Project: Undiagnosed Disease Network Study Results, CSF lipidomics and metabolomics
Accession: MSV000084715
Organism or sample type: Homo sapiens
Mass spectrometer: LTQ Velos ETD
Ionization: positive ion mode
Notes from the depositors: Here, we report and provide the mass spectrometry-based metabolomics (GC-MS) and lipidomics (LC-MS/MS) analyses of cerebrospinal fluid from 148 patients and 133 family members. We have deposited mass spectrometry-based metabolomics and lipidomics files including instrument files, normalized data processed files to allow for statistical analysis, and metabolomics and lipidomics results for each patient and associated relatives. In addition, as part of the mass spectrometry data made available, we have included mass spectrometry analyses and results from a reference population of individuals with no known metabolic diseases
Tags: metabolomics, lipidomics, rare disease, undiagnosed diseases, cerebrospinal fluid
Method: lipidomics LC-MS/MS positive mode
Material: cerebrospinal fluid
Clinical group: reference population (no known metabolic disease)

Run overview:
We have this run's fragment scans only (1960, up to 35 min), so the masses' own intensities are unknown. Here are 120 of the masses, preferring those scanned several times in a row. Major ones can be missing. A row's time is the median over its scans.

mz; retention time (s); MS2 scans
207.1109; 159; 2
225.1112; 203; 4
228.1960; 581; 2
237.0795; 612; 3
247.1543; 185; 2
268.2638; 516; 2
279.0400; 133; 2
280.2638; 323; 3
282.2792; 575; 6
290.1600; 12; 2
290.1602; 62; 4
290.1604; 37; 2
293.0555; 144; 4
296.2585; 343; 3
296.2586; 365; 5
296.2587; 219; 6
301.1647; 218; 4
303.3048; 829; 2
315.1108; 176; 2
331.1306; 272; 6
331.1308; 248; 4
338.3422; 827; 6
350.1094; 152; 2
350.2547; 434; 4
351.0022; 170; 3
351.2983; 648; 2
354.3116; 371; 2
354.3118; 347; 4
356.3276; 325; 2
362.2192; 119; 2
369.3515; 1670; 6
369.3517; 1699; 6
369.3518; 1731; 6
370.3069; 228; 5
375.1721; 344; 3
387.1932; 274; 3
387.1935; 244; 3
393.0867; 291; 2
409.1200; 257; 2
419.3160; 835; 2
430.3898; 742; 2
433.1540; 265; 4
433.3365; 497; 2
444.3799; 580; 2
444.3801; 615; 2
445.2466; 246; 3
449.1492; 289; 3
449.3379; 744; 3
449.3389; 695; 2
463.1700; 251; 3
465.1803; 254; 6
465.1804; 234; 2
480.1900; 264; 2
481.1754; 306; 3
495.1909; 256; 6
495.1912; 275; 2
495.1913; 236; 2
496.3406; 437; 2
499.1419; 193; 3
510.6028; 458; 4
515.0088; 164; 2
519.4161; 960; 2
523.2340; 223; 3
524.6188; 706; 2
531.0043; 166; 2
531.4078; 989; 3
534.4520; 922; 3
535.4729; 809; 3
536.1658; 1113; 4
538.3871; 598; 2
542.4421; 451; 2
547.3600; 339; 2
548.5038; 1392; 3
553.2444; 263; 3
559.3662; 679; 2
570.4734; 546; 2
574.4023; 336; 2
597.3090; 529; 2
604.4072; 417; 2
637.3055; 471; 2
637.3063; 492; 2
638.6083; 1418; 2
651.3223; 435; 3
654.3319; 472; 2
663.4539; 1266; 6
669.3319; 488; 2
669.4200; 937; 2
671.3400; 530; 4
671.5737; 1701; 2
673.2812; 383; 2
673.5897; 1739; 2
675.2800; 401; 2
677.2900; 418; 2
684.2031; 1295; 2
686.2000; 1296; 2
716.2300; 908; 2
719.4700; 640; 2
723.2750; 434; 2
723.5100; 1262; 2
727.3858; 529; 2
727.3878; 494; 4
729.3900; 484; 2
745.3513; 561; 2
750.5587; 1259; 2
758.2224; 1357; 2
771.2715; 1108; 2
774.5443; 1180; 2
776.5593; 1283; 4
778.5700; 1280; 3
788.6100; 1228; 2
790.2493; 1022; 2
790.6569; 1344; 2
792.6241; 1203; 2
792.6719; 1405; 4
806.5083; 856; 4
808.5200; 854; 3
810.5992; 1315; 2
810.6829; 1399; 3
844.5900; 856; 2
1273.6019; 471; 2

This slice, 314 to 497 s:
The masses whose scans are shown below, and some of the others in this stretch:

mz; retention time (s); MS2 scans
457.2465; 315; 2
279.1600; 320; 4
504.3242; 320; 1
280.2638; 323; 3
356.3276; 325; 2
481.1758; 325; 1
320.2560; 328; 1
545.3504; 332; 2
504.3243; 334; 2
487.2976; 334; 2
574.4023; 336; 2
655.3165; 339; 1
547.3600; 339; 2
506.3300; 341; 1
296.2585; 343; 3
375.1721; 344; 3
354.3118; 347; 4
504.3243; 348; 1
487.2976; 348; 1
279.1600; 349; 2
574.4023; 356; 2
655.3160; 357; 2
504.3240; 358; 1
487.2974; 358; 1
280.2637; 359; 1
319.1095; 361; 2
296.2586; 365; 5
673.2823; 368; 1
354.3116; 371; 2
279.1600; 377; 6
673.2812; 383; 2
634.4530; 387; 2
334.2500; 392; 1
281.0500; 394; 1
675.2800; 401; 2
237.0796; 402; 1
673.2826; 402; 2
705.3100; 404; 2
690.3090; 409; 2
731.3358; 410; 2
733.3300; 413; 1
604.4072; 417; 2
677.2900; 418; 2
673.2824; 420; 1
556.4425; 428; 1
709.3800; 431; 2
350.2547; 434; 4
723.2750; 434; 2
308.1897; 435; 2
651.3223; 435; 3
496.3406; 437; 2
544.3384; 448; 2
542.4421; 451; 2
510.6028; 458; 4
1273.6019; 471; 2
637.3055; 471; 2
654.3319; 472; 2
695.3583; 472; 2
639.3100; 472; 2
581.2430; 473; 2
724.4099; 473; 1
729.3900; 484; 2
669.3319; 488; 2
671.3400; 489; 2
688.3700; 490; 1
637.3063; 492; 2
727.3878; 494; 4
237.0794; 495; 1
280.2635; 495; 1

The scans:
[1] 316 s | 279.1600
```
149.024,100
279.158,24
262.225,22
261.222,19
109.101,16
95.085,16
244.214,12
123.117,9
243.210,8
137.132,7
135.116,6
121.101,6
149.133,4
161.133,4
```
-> Likely formula C16H22O4 ([M+H]+, ion C16H23O4+). Class: Benzene and substituted derivatives. A better scan would help confirm this.
Peak assignments: 279.158 precursor | 161.133 C12H17+ | 149.133 C11H17+ | 149.024 C8H5O3+ | 137.132 C10H17+ | 135.116 C10H15+ | 123.117 C9H15+ | 121.101 C9H13+ | 109.101 C8H13+ | 95.085 C7H11+
Ranked candidates for C16H22O4 [M+H]+: Dibutyl phthalate, CCCCOC(=O)c1ccccc1C(=O)OCCCC (0.15) | Diisobutyl phthalate, CC(C)COC(=O)c1ccccc1C(=O)OCC(C)C (0.09) | MEHP, CCCCC(CC)COC(=O)c1ccccc1C(=O)O (0.06) | Octyl hydrogen phthalate, CCCCCCCCOC(=O)c1ccccc1C(=O)O (0.05) | not listed (0.65)

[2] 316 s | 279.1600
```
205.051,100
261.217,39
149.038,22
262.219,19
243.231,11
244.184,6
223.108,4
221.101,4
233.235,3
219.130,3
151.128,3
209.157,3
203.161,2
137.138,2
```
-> Ion formula C16H23O4+; adduct and structure open. A better scan would help confirm this. Much of the strong signal is not assigned to this ion.

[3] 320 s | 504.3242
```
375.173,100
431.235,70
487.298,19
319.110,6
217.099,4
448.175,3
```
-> Best ion formula, uncertain: C29H47NO4P+.
Peak assignments: 487.298 C29H44O4P+ (loss of NH3) | 431.235 C25H36O4P+ (loss of C4H11N) | 375.173 C21H28O4P+ | 319.110 C17H20O4P+ | 217.099 C10H18O3P+
Ranked candidates for C29H43O4P [M+NH4]+: CC(C)(C)c1cc2c(c(C(C)(C)C)c1)OP(=O)(O)Oc1c(cc(C(C)(C)C)cc1C(C)(C)C)C2 (0.47) | not listed (0.53)

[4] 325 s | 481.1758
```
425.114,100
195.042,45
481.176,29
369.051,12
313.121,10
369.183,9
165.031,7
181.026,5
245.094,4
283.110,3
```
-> Tentative formulas, best first: C20H35O9P2+ 0.40; C25H31NaO6P+ 0.16. Neutral losses: C4H8 to 425.114.

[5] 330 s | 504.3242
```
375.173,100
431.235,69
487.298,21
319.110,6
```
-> Best ion formula, uncertain: C29H47NO4P+.
Peak assignments: 487.298 C29H44O4P+ (loss of NH3) | 431.235 C25H36O4P+ (loss of C4H11N) | 375.173 C21H28O4P+ | 319.110 C17H20O4P+
Ranked candidates for C29H43O4P [M+NH4]+: CC(C)(C)c1cc2c(c(C(C)(C)C)c1)OP(=O)(O)Oc1c(cc(C(C)(C)C)cc1C(C)(C)C)C2 (0.47) | not listed (0.53)

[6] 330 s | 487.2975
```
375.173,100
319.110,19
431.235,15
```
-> Tentatively CC(C)(C)c1cc2c(c(C(C)(C)C)c1)OP(=O)(O)Oc1c(cc(C(C)(C)C)cc1C(C)(C)C)C2 (C29H43O4P, [M+H]+). Class: Organic phosphoric acids and derivatives.
Peak assignments: 431.235 C25H36O4P+ (loss of C4H8) | 375.173 C21H28O4P+ | 319.110 C17H20O4P+
Ranked candidates for C29H43O4P [M+H]+: CC(C)(C)c1cc2c(c(C(C)(C)C)c1)OP(=O)(O)Oc1c(cc(C(C)(C)C)cc1C(C)(C)C)C2 (0.54) | CC(C)(C)c1ccc2c(C(C)(C)C)c1Cc1c(C(C)(C)C)ccc(c1C(C)(C)C)OP(=O)(O)O2 (0.04) | COP1(=O)Oc2c(cc(C(C)(C)C)cc2C(C)(C)C)-c2cc(C(C)(C)C)cc(C(C)(C)C)c2O1 (0.04) | CC(C)(C)c1cc2c(c(C(C)(C)C)c1)Cc1c(cc(C(C)(C)C)cc1C(C)(C)C)OP(=O)(O)O2 (0.04) | not listed (0.34)

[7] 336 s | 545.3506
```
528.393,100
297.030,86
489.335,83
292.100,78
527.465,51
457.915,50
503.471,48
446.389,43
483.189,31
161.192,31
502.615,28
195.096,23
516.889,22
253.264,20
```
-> Best ion formula, uncertain: C31H50N2O4P+. This ion alone may not settle the call.

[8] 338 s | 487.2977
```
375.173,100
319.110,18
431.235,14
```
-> Tentatively CC(C)(C)c1cc2c(c(C(C)(C)C)c1)OP(=O)(O)Oc1c(cc(C(C)(C)C)cc1C(C)(C)C)C2 (C29H43O4P, [M+H]+). Class: Organic phosphoric acids and derivatives.
Peak assignments: 431.235 C25H36O4P+ (loss of C4H8) | 375.173 C21H28O4P+ | 319.110 C17H20O4P+
Ranked candidates for C29H43O4P [M+H]+: CC(C)(C)c1cc2c(c(C(C)(C)C)c1)OP(=O)(O)Oc1c(cc(C(C)(C)C)cc1C(C)(C)C)C2 (0.54) | CC(C)(C)c1ccc2c(C(C)(C)C)c1Cc1c(C(C)(C)C)ccc(c1C(C)(C)C)OP(=O)(O)O2 (0.04) | COP1(=O)Oc2c(cc(C(C)(C)C)cc2C(C)(C)C)-c2cc(C(C)(C)C)cc(C(C)(C)C)c2O1 (0.04) | CC(C)(C)c1cc2c(c(C(C)(C)C)c1)Cc1c(cc(C(C)(C)C)cc1C(C)(C)C)OP(=O)(O)O2 (0.04) | not listed (0.34)

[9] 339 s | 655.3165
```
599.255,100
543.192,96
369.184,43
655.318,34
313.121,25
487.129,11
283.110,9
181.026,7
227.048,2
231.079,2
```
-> Tentative formulas, best first: C33H53O9P2+ 0.29. Neutral losses: C4H8 to 599.255.

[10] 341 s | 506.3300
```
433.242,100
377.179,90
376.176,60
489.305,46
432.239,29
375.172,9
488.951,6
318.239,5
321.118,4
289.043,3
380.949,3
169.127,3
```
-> Best ion formula, uncertain: C29H47NO4P+. The selected precursor is its M+2 isotope peak.

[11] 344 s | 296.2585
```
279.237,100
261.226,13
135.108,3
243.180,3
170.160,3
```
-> Ion formula C18H34NO2+; adduct and structure open. A better scan would help confirm this. Much of the strong signal is not assigned to this ion.

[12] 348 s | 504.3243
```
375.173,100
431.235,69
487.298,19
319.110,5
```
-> Best ion formula, uncertain: C29H47NO4P+.
Peak assignments: 487.298 C29H44O4P+ (loss of NH3) | 431.235 C25H36O4P+ (loss of C4H11N) | 375.173 C21H28O4P+ | 319.110 C17H20O4P+
Ranked candidates for C29H43O4P [M+NH4]+: CC(C)(C)c1cc2c(c(C(C)(C)C)c1)OP(=O)(O)Oc1c(cc(C(C)(C)C)cc1C(C)(C)C)C2 (0.47) | not listed (0.53)

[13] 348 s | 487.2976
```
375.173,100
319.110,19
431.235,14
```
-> Tentatively CC(C)(C)c1cc2c(c(C(C)(C)C)c1)OP(=O)(O)Oc1c(cc(C(C)(C)C)cc1C(C)(C)C)C2 (C29H43O4P, [M+H]+). Class: Organic phosphoric acids and derivatives.
Peak assignments: 431.235 C25H36O4P+ (loss of C4H8) | 375.173 C21H28O4P+ | 319.110 C17H20O4P+
Ranked candidates for C29H43O4P [M+H]+: CC(C)(C)c1cc2c(c(C(C)(C)C)c1)OP(=O)(O)Oc1c(cc(C(C)(C)C)cc1C(C)(C)C)C2 (0.54) | CC(C)(C)c1ccc2c(C(C)(C)C)c1Cc1c(C(C)(C)C)ccc(c1C(C)(C)C)OP(=O)(O)O2 (0.04) | COP1(=O)Oc2c(cc(C(C)(C)C)cc2C(C)(C)C)-c2cc(C(C)(C)C)cc(C(C)(C)C)c2O1 (0.04) | CC(C)(C)c1cc2c(c(C(C)(C)C)c1)Cc1c(cc(C(C)(C)C)cc1C(C)(C)C)OP(=O)(O)O2 (0.04) | not listed (0.34)

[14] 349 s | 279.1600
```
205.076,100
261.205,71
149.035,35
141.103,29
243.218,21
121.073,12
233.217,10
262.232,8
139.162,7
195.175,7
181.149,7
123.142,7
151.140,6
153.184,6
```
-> Best ion formula, uncertain: C16H23O4+. A better scan would help confirm this. Much of the strong signal is not assigned to this ion.

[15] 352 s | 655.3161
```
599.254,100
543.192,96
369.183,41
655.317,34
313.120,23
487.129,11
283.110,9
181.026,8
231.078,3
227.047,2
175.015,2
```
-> Tentative formulas, best first: C40H44N2NaO5+ 0.25. Neutral losses: C4H8 to 599.254.

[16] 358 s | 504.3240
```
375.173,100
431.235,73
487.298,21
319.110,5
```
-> Best ion formula, uncertain: C29H47NO4P+.
Peak assignments: 487.298 C29H44O4P+ (loss of NH3) | 431.235 C25H36O4P+ (loss of C4H11N) | 375.173 C21H28O4P+ | 319.110 C17H20O4P+
Ranked candidates for C29H43O4P [M+NH4]+: CC(C)(C)c1cc2c(c(C(C)(C)C)c1)OP(=O)(O)Oc1c(cc(C(C)(C)C)cc1C(C)(C)C)C2 (0.47) | not listed (0.53)

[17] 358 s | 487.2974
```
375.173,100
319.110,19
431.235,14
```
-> Tentatively CC(C)(C)c1cc2c(c(C(C)(C)C)c1)OP(=O)(O)Oc1c(cc(C(C)(C)C)cc1C(C)(C)C)C2 (C29H43O4P, [M+H]+). Class: Organic phosphoric acids and derivatives.
Peak assignments: 431.235 C25H36O4P+ (loss of C4H8) | 375.173 C21H28O4P+ | 319.110 C17H20O4P+
Ranked candidates for C29H43O4P [M+H]+: CC(C)(C)c1cc2c(c(C(C)(C)C)c1)OP(=O)(O)Oc1c(cc(C(C)(C)C)cc1C(C)(C)C)C2 (0.54) | CC(C)(C)c1ccc2c(C(C)(C)C)c1Cc1c(C(C)(C)C)ccc(c1C(C)(C)C)OP(=O)(O)O2 (0.04) | COP1(=O)Oc2c(cc(C(C)(C)C)cc2C(C)(C)C)-c2cc(C(C)(C)C)cc(C(C)(C)C)c2O1 (0.04) | CC(C)(C)c1cc2c(c(C(C)(C)C)c1)Cc1c(cc(C(C)(C)C)cc1C(C)(C)C)OP(=O)(O)O2 (0.04) | not listed (0.34)

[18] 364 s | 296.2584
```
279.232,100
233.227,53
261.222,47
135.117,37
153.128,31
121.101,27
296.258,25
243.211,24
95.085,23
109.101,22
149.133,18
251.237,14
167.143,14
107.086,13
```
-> Ion formula C18H34NO2+; adduct and structure open.
Peak assignments: 296.258 precursor | 279.232 C18H31O2+ (loss of NH3) | 261.222 C18H29O+ (loss of H2O + NH3) | 251.237 C17H31O+ (loss of CH3NO) | 243.211 C18H27+ (loss of 2 H2O + NH3) | 233.227 C17H29+ (loss of CH5NO2) | 167.143 C11H19O+ | 153.128 C10H17O+ | 149.133 C11H17+ | 135.117 C10H15+ | 121.101 C9H13+ | 109.101 C8H13+ | 107.086 C8H11+ | 95.085 C7H11+

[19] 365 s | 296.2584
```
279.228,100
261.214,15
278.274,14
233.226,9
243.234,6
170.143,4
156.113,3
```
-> Best ion formula, uncertain: C18H34NO2+.

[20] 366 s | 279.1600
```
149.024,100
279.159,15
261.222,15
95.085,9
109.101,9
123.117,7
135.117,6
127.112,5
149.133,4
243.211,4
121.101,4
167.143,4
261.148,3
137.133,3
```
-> Likely formula C16H22O4 ([M+H]+, ion C16H23O4+). Class: Benzene and substituted derivatives.
Peak assignments: 279.159 precursor | 149.133 C11H17+ | 149.024 C8H5O3+ | 135.117 C10H15+ | 127.112 C8H15O+ | 123.117 C9H15+ | 109.101 C8H13+ | 95.085 C7H11+

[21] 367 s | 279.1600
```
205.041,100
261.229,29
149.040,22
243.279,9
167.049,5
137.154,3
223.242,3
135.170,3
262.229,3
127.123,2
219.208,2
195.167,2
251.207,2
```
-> Ion formula C16H23O4+; adduct and structure open. A better scan would help confirm this. Much of the strong signal is not assigned to this ion.

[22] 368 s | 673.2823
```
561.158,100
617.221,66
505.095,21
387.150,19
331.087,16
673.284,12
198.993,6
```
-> Tentative formulas, best first: C33H46NaO13+ 0.20. Neutral losses: C4H8 to 617.221.

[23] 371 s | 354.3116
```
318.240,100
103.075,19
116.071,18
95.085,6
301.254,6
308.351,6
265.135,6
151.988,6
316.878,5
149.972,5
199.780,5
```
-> Small ions: 116.071 C5H10NO2+, 103.075 C5H11O2+.

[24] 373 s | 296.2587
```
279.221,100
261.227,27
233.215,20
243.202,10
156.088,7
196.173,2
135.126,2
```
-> Best ion formula, uncertain: C18H34NO2+.

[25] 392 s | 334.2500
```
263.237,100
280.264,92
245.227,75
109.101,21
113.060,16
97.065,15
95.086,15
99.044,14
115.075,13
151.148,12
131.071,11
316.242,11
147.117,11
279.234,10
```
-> Small ions: 147.117 C11H15+, 131.071 C6H11O3+, 115.075 C6H11O2+, 113.060 C6H9O2+, 109.101 C8H13+, 99.044 C5H7O2+, 97.065 C6H9O+, 95.086 C7H11+.

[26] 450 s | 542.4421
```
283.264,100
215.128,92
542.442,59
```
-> Best ion formula, uncertain: C31H60NO6+.
Peak assignments: 542.442 precursor | 283.264 C18H35O2+ | 215.128 C11H19O4+
Ranked candidates for C31H60NO6 [M]+: CCCCCCCCCCCCCCCC(=O)OCC[N+](C)(C)CCOC(=O)CCCCCCCC(=O)O (in silico) (0.15) | not listed (0.85)

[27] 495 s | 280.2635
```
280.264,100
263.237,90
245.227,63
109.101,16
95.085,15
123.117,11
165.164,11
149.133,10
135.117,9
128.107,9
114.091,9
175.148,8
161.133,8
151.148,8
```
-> Ion formula C18H34NO+; adduct and structure open.
Peak assignments: 280.264 precursor | 263.237 C18H31O+ (loss of NH3) | 245.227 C18H29+ (loss of H2O + NH3) | 165.164 C12H21+ | 151.148 C11H19+ | 149.133 C11H17+ | 135.117 C10H15+ | 128.107 C7H14NO+ | 123.117 C9H15+ | 114.091 C6H12NO+ | 109.101 C8H13+ | 95.085 C7H11+

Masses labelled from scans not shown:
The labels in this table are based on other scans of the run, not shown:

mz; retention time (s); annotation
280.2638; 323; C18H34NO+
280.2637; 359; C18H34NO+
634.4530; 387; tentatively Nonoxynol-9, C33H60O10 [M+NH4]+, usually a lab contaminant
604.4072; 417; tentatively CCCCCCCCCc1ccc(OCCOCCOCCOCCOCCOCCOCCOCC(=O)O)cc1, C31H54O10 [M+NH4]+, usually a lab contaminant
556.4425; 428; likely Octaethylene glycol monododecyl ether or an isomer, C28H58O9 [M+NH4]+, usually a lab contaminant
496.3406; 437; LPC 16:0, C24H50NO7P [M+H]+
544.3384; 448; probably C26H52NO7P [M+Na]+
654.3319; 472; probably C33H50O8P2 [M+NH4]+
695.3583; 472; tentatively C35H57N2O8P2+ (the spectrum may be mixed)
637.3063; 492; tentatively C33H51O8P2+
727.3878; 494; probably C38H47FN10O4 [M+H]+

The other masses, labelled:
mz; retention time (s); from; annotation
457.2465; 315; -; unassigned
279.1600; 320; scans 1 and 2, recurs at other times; probably C16H22O4 [M+H]+ (perhaps background, or a peak's tail)
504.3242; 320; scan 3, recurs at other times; tentatively C29H47NO4P+ (perhaps background, or a peak's tail)
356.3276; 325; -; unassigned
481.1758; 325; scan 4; unassigned
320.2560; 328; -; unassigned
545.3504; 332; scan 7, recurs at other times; tentatively C31H50N2O4P+ (perhaps background, or a peak's tail)
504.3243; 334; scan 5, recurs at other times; tentatively C29H47NO4P+ (perhaps background, or a peak's tail)
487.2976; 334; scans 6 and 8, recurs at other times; tentatively CC(C)(C)c1cc2c(c(C(C)(C)C)c1)OP(=O)(O)Oc1c(cc(C(C)(C)C)cc1C(C)(C)C)C2, C29H43O4P [M+H]+, usually a lab contaminant (perhaps background, or a peak's tail)
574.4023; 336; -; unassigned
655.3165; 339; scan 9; unassigned
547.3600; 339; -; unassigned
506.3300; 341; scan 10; perhaps an isotope peak of C29H47NO4P+
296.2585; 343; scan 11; probably C18H34NO2+ (the spectrum may be mixed)
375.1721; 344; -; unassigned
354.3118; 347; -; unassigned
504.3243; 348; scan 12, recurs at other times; tentatively C29H47NO4P+ (perhaps background, or a peak's tail)
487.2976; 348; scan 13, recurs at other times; tentatively CC(C)(C)c1cc2c(c(C(C)(C)C)c1)OP(=O)(O)Oc1c(cc(C(C)(C)C)cc1C(C)(C)C)C2, C29H43O4P [M+H]+, usually a lab contaminant (perhaps background, or a peak's tail)
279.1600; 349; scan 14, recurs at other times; tentatively C16H23O4+ (the spectrum may be mixed) (perhaps background, or a peak's tail)
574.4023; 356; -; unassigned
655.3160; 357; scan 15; unassigned
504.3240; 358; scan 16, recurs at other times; tentatively C29H47NO4P+ (perhaps background, or a peak's tail)
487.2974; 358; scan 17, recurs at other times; tentatively CC(C)(C)c1cc2c(c(C(C)(C)C)c1)OP(=O)(O)Oc1c(cc(C(C)(C)C)cc1C(C)(C)C)C2, C29H43O4P [M+H]+, usually a lab contaminant (perhaps background, or a peak's tail)
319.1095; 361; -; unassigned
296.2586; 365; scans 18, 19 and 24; C18H34NO2+
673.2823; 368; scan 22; unassigned
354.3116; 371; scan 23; unassigned
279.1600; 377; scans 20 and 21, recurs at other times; probably C16H22O4 [M+H]+ (perhaps background, or a peak's tail)
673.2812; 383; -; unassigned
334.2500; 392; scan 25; unassigned
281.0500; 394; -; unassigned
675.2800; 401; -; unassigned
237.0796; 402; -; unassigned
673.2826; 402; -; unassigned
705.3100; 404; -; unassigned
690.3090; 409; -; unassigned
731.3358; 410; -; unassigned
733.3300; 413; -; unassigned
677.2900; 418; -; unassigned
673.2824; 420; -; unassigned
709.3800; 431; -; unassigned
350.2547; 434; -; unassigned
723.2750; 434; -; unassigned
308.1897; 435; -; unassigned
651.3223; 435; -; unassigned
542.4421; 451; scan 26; tentatively C31H60NO6+
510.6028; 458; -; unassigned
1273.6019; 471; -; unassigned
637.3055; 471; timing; probably [M+H]+ of the molecule that gives 654.3319 (C33H50O8P2)
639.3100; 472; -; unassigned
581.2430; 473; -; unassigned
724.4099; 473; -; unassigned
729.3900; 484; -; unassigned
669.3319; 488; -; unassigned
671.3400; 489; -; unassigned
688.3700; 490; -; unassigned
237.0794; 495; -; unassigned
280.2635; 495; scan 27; C18H34NO+

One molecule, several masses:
- At 472 s, 2 masses probably come from one molecule, C33H50O8P2: 654.3319 [M+NH4]+ and 637.3055 [M+H]+.